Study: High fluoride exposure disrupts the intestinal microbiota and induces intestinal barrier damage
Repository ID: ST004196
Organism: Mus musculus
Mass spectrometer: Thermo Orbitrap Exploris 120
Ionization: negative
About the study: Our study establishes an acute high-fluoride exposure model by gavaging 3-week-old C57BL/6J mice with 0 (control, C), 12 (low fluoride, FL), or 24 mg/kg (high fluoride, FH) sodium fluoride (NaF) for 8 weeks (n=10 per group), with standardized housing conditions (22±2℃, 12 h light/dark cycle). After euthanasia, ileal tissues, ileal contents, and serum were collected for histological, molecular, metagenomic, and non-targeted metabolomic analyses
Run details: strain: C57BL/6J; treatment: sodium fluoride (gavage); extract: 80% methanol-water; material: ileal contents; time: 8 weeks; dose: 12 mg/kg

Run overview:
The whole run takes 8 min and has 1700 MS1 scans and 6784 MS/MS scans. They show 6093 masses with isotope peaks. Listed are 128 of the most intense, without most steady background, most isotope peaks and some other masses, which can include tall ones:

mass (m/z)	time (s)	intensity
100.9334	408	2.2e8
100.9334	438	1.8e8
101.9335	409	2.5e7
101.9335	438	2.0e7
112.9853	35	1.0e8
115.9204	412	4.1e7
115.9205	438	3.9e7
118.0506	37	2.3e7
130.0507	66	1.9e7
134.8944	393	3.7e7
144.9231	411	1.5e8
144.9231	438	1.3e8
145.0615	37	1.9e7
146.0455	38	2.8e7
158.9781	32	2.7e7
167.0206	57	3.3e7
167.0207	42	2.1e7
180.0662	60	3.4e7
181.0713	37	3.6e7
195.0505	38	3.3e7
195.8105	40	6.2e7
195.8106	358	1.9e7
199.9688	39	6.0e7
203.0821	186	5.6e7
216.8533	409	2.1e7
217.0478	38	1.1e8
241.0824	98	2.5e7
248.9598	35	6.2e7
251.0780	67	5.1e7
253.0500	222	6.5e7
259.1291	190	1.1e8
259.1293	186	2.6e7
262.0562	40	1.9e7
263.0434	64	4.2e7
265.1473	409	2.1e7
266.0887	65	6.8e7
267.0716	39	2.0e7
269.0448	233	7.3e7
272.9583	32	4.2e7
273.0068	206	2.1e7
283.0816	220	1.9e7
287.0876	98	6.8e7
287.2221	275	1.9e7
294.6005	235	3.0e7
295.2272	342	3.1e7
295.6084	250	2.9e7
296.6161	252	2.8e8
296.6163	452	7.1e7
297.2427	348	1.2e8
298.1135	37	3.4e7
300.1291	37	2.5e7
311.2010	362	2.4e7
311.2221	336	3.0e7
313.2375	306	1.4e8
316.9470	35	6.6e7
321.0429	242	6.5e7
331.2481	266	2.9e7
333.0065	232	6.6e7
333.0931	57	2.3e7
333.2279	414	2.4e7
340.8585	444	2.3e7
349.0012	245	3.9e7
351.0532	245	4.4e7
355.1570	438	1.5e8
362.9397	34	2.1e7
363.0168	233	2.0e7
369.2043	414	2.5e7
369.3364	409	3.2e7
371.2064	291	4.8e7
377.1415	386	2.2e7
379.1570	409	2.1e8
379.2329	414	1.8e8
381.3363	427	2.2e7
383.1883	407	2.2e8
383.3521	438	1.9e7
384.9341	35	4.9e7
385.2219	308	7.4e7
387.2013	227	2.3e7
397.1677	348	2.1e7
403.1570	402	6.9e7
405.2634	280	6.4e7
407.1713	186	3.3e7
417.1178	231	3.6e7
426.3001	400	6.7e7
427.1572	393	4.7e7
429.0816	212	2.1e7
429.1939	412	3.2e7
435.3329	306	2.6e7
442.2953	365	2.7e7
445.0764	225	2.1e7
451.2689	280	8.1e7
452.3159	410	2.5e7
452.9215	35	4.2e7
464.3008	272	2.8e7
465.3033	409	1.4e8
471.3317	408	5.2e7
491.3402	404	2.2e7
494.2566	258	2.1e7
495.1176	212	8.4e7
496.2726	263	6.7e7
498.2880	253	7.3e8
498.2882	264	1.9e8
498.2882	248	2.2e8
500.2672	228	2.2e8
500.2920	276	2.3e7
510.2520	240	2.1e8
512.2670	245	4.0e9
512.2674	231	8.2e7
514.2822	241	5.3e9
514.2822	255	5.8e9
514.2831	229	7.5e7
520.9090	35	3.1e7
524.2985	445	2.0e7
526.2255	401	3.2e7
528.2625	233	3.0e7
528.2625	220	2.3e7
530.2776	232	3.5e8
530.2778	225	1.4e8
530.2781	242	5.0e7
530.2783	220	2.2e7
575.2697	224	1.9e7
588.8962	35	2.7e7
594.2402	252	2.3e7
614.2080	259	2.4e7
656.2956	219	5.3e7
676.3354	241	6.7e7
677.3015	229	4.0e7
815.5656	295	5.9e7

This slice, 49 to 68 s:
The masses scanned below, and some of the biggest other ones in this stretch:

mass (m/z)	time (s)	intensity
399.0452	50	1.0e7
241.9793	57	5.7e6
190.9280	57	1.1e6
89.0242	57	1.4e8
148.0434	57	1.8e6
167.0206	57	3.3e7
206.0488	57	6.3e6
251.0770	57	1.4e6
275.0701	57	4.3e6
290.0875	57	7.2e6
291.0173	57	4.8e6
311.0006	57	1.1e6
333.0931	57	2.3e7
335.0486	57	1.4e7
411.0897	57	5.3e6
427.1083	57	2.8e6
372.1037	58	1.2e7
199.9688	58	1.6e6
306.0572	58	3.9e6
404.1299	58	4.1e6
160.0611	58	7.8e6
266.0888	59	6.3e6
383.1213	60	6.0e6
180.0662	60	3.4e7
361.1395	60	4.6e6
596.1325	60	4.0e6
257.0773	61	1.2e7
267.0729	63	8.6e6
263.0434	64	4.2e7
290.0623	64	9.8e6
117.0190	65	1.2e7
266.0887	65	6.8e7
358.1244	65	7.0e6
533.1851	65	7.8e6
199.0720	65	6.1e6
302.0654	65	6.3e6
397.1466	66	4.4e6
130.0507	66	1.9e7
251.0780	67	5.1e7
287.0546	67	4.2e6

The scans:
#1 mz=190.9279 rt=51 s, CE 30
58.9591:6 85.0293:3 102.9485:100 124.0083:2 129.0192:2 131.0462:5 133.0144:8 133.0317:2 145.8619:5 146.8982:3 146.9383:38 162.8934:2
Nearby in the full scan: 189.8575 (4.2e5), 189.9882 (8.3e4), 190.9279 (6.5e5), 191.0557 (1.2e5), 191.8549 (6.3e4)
Likely inorganic or metal-containing ion. Confidence 0.80.

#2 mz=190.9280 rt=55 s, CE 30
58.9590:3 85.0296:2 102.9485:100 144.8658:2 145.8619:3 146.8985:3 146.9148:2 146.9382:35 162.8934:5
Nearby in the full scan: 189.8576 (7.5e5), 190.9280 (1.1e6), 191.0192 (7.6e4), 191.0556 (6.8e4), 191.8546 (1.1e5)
Likely inorganic or metal-containing ion. A better scan would help confirm this. Confidence 0.78.

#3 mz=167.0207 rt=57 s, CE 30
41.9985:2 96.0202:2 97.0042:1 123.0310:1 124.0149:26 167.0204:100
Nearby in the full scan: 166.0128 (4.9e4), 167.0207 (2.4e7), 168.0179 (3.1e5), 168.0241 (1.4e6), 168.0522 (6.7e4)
Ion formula C5H3N4O3-; adduct and structure open. Confidence 1.00.
Peak formulas, by exact mass:
167.0204 C5H3N4O3- precursor
124.0149 C4H2N3O2- (HNCO lost)
96.0202 C3H2N3O- (C2HNO2 lost)
41.9985 CNO- (C4H3N3O2 lost)

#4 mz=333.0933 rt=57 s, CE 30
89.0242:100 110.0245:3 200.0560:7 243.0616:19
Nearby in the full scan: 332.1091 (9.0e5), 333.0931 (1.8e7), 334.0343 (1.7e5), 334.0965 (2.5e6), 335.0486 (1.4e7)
Tentative composition C12H17N2O9-. Confidence 0.60.
Peak formulas, by exact mass:
243.0616 C9H11N2O6- (C3H6O3 lost)
200.0560 C8H10NO5- (C4H7NO4 lost)
89.0242 C3H5O3-

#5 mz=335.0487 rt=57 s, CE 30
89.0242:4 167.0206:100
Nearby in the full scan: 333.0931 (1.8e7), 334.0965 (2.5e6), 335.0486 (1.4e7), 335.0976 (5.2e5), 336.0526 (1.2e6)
Ion formula C10H7N8O6-; adduct and structure open. Another ion of the same compound would help confirm this. Confidence 0.98.
Peak formulas, by exact mass:
167.0206 C5H3N4O3- (C5H4N4O3 lost)

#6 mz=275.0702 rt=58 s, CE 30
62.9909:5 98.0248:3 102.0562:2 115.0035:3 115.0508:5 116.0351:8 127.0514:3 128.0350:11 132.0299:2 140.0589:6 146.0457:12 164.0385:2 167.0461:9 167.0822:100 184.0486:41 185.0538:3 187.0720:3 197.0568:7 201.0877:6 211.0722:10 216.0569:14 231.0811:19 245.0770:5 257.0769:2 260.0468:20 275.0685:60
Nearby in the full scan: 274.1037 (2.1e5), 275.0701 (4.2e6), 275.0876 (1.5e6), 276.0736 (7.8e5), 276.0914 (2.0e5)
C10H15N2O5S-; most likely C10H16N2O5S as [M-H]-. No structure assigned. Confidence 0.78.
Peak formulas, by exact mass:
275.0685 C10H15N2O5S- precursor
260.0468 C9H12N2O5S-•
231.0811 C9H15N2O3S- (CO2 lost)
216.0569 C8H12N2O3S-•
211.0722 C9H11N2O4- (CH4OS lost)
201.0877 C8H13N2O4- (C2H2OS lost)
197.0568 C8H9N2O4- (C2H6OS lost)
184.0486 C7H8N2O4-•
167.0822 C8H11N2O2- (C2H4O3S lost)
167.0461 C7H7N2O3- (C3H8O2S lost)
146.0457 C5H8NO4- (C5H7NOS lost)
128.0350 C5H6NO3- (C5H9NO2S lost)
116.0351 C4H6NO3- (C6H9NO2S lost)
115.0508 C4H7N2O2- (C6H8O3S lost)
62.9909 CH3OS-

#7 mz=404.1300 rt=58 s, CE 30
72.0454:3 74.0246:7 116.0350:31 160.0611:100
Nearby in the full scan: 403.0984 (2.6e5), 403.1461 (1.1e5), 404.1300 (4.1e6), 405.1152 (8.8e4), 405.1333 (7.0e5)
Tentative composition C15H22N3O10-. Another ion of the same compound would help confirm this. Confidence 0.79.
Peak formulas, by exact mass:
160.0611 C6H10NO4-
116.0350 C4H6NO3-
74.0246 C2H4NO2-

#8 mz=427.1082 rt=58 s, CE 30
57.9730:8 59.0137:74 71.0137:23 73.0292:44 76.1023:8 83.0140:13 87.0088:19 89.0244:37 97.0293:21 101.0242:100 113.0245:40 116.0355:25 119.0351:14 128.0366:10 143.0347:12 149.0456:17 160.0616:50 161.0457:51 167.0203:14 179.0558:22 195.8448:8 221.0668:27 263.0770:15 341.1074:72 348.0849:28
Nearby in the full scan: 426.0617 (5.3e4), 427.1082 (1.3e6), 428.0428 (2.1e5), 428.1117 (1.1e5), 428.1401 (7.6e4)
C15H23O14-; most likely C15H24O14 as [M-H]-. No structure assigned. Confidence 0.87. Class: Organooxygen compounds.
Peak formulas, by exact mass:
341.1074 C12H21O11- (C3H2O3 lost)
263.0770 C10H15O8- (C5H8O6 lost)
221.0668 C8H13O7-
179.0558 C6H11O6-
167.0203 C4H7O7-
161.0457 C6H9O5-
149.0456 C5H9O5-
143.0347 C6H7O4-
119.0351 C4H7O4-
113.0245 C5H5O3-
101.0242 C4H5O3-
97.0293 C5H5O2-
89.0244 C3H5O3-
87.0088 C3H3O3-
83.0140 C4H3O2-
73.0292 C3H5O2-
71.0137 C3H3O2-
59.0137 C2H3O2-

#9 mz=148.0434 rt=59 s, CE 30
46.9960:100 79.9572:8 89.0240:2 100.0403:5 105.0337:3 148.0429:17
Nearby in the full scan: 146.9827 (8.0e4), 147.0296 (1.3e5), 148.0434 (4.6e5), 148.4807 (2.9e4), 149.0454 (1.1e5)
Unknown.

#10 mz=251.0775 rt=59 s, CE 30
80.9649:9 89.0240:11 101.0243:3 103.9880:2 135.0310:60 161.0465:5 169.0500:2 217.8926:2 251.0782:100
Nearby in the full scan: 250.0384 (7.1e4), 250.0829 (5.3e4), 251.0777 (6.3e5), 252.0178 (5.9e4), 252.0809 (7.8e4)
[M-H]- of C10H12N4O4; best candidate, uncertain: Deoxyinosine, O=c1[nH]cnc2c1ncn2C1CC(O)C(CO)O1. Confidence 0.60. Class: Purine nucleosides.
Peak formulas, by exact mass:
251.0782 C10H11N4O4- precursor
161.0465 C7H5N4O- (C3H6O3 lost)
135.0310 C5H3N4O- (C5H8O3 lost)
101.0243 C4H5O3- (C6H6N4O lost)
89.0240 C3H5O3- (C7H6N4O lost)
Chance of each structure for C10H12N4O4 [M-H]-:
0.60 Deoxyinosine, O=c1[nH]cnc2c1ncn2C1CC(O)C(CO)O1
0.03 1-[4-hydroxy-5-(hydroxymethyl)oxolan-2-yl]-7H-purin-6-one, O=c1c2[nH]cnc2ncn1C1CC(O)C(CO)O1
0.37 other

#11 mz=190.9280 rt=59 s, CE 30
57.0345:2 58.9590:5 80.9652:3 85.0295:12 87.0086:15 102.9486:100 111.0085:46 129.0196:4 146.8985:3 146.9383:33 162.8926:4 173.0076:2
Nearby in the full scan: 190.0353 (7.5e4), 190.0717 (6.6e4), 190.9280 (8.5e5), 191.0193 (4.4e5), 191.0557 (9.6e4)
Likely inorganic or metal-containing ion. Confidence 0.80.

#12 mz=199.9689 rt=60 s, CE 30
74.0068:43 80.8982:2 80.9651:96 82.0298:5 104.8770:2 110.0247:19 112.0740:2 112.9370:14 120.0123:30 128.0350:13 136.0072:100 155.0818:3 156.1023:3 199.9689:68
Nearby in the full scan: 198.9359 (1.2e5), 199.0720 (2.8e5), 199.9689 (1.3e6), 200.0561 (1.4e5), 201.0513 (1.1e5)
C3H7NO5S2, seen as [M-H]-. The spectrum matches Cysteine-S-sulfate, NC(CSS(=O)(=O)O)C(=O)O (MSI level 2). Compound class: Organic acids and derivatives > Carboxylic acids and derivatives.
Peak formulas, by exact mass:
199.9689 C3H6NO5S2- precursor
136.0072 C3H6NO3S- (O2S lost)
120.0123 C3H6NO2S- (SO3 lost)
112.9370 HO3S2- (C3H5NO2 lost)
80.9651 HO3S- (C3H5NO2S lost)
74.0068 C2H4NS- (CH2O5S lost)

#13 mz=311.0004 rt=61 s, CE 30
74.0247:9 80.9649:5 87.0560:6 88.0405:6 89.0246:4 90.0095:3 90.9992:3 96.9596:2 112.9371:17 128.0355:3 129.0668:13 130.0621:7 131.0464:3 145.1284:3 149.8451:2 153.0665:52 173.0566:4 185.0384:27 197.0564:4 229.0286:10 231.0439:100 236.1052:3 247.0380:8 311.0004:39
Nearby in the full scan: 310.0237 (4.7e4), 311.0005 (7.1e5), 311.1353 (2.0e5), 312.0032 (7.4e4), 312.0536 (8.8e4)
Tentative composition C8H11N2O7S2-. Another ion of the same compound would help confirm this. Confidence 0.84.
Peak formulas, by exact mass:
311.0004 C8H11N2O7S2- precursor
247.0380 C8H11N2O5S- (O2S lost)
231.0439 C8H11N2O4S- (SO3 lost)
229.0286 C8H9N2O4S- (H2O3S lost)
197.0564 C8H9N2O4- (H2O3S2 lost)
185.0384 C7H9N2O2S- (CH2O5S lost)
173.0566 C6H9N2O4- (C2H2O3S2 lost)
153.0665 C7H9N2O2- (CH2O5S2 lost)
129.0668 C5H9N2O2- (C3H2O5S2 lost)
112.9371 HO3S2- (C8H10N2O4 lost)
89.0246 C3H5O3-
88.0405 C3H6NO2-
87.0560 C3H7N2O-
80.9649 HO3S-
74.0247 C2H4NO2-

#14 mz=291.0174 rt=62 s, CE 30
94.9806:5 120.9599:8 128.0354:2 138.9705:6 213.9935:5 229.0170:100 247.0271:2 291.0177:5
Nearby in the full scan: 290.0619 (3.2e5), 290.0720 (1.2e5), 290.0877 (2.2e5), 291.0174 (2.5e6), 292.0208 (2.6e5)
C10H11O8S-; most likely C10H12O8S as [M-H]-. No structure assigned. Confidence 0.92.
Peak formulas, by exact mass:
291.0177 C10H11O8S- precursor
229.0170 C9H9O5S- (CH2O3 lost)
138.9705 C2H3O5S- (C8H8O3 lost)
120.9599 C2HO4S- (C8H10O4 lost)
94.9806 CH3O3S- (C9H8O5 lost)
Chance of each structure for C10H12O8S [M-H]-:
0.20 COc1cc(C(O)C(C(=O)O)S(=O)(=O)O)ccc1O (in silico)
0.80 other

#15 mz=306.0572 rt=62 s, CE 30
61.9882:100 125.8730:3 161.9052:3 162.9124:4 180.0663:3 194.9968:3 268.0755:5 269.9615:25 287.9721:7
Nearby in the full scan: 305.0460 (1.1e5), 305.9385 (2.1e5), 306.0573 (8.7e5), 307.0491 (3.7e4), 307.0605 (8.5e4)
Ranked ion formulas (unconfirmed): C9H12N3O9- 0.37.

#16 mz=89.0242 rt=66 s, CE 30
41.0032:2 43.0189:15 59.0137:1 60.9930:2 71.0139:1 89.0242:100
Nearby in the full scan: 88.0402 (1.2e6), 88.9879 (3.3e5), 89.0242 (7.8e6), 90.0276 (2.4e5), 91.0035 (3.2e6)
Ion formula C3H5O3-; adduct and structure open. May be an in-source fragment. Confidence 1.00.
Peak formulas, by exact mass:
89.0242 C3H5O3- precursor
71.0139 C3H3O2- (H2O lost)
60.9930 CHO3- (C2H4 lost)
59.0137 C2H3O2- (CH2O lost)
43.0189 C2H3O- (CH2O2 lost)
41.0032 C2HO- (CH4O2 lost)

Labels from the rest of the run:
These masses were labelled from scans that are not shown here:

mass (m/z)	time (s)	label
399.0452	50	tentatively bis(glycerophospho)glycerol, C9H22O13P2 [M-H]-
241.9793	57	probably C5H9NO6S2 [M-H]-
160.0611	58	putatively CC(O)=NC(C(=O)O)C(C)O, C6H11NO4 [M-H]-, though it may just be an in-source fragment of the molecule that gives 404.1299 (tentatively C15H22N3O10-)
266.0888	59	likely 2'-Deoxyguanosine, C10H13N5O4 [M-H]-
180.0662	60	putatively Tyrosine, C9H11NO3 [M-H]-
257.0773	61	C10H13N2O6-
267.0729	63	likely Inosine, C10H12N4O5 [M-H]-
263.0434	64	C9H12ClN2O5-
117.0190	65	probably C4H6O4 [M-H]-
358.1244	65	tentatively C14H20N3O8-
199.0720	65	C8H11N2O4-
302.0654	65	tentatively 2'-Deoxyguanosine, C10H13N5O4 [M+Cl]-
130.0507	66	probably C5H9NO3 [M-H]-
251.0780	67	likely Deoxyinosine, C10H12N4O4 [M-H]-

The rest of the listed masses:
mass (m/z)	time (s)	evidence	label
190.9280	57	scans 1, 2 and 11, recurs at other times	probably an inorganic or metal-containing ion (perhaps background, or a peak's tail)
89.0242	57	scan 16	C3H5O3-
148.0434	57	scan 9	unknown
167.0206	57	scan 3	C5H3N4O3-
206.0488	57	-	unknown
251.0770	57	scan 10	tentatively Deoxyinosine, C10H12N4O4 [M-H]-
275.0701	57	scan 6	probably C10H16N2O5S [M-H]-
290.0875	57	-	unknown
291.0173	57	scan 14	probably C10H12O8S [M-H]-
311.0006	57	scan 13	tentatively C8H11N2O7S2-
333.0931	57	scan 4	tentatively C12H17N2O9-
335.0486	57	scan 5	probably C10H7N8O6-
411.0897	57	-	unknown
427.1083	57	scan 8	probably C15H24O14 [M-H]-
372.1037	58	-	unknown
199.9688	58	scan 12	putatively Cysteine-S-sulfate, C3H7NO5S2 [M-H]-
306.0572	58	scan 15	unknown
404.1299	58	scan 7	tentatively C15H22N3O10-
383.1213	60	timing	probably [2M+Na-2H]- of the molecule that gives 180.0662 (putatively Tyrosine)
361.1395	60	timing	probably [2M-H]- of the molecule that gives 180.0662 (putatively Tyrosine)
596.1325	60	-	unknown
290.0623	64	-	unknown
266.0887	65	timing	probably [M-H]- of the molecule that gives 302.0654 (tentatively 2'-Deoxyguanosine)
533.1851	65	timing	probably [2M-H]- of the molecule that gives 302.0654 (tentatively 2'-Deoxyguanosine)
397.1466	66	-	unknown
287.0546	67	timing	probably [M+Cl]- of the molecule that gives 251.0780 (likely Deoxyinosine)

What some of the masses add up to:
- At 60 s, 3 masses probably come from one molecule, putatively Tyrosine (C9H11NO3): 180.0662 [M-H]-, 361.1395 [2M-H]- and 383.1213 [2M+Na-2H]-.
- At 65 s, 3 masses probably come from one molecule, tentatively 2'-Deoxyguanosine (C10H13N5O4): 302.0654 [M+Cl]-, 266.0887 [M-H]- and 533.1851 [2M-H]-.
- At 67 s, 2 masses probably come from one molecule, likely Deoxyinosine (C10H12N4O4): 251.0780 [M-H]- and 287.0546 [M+Cl]-.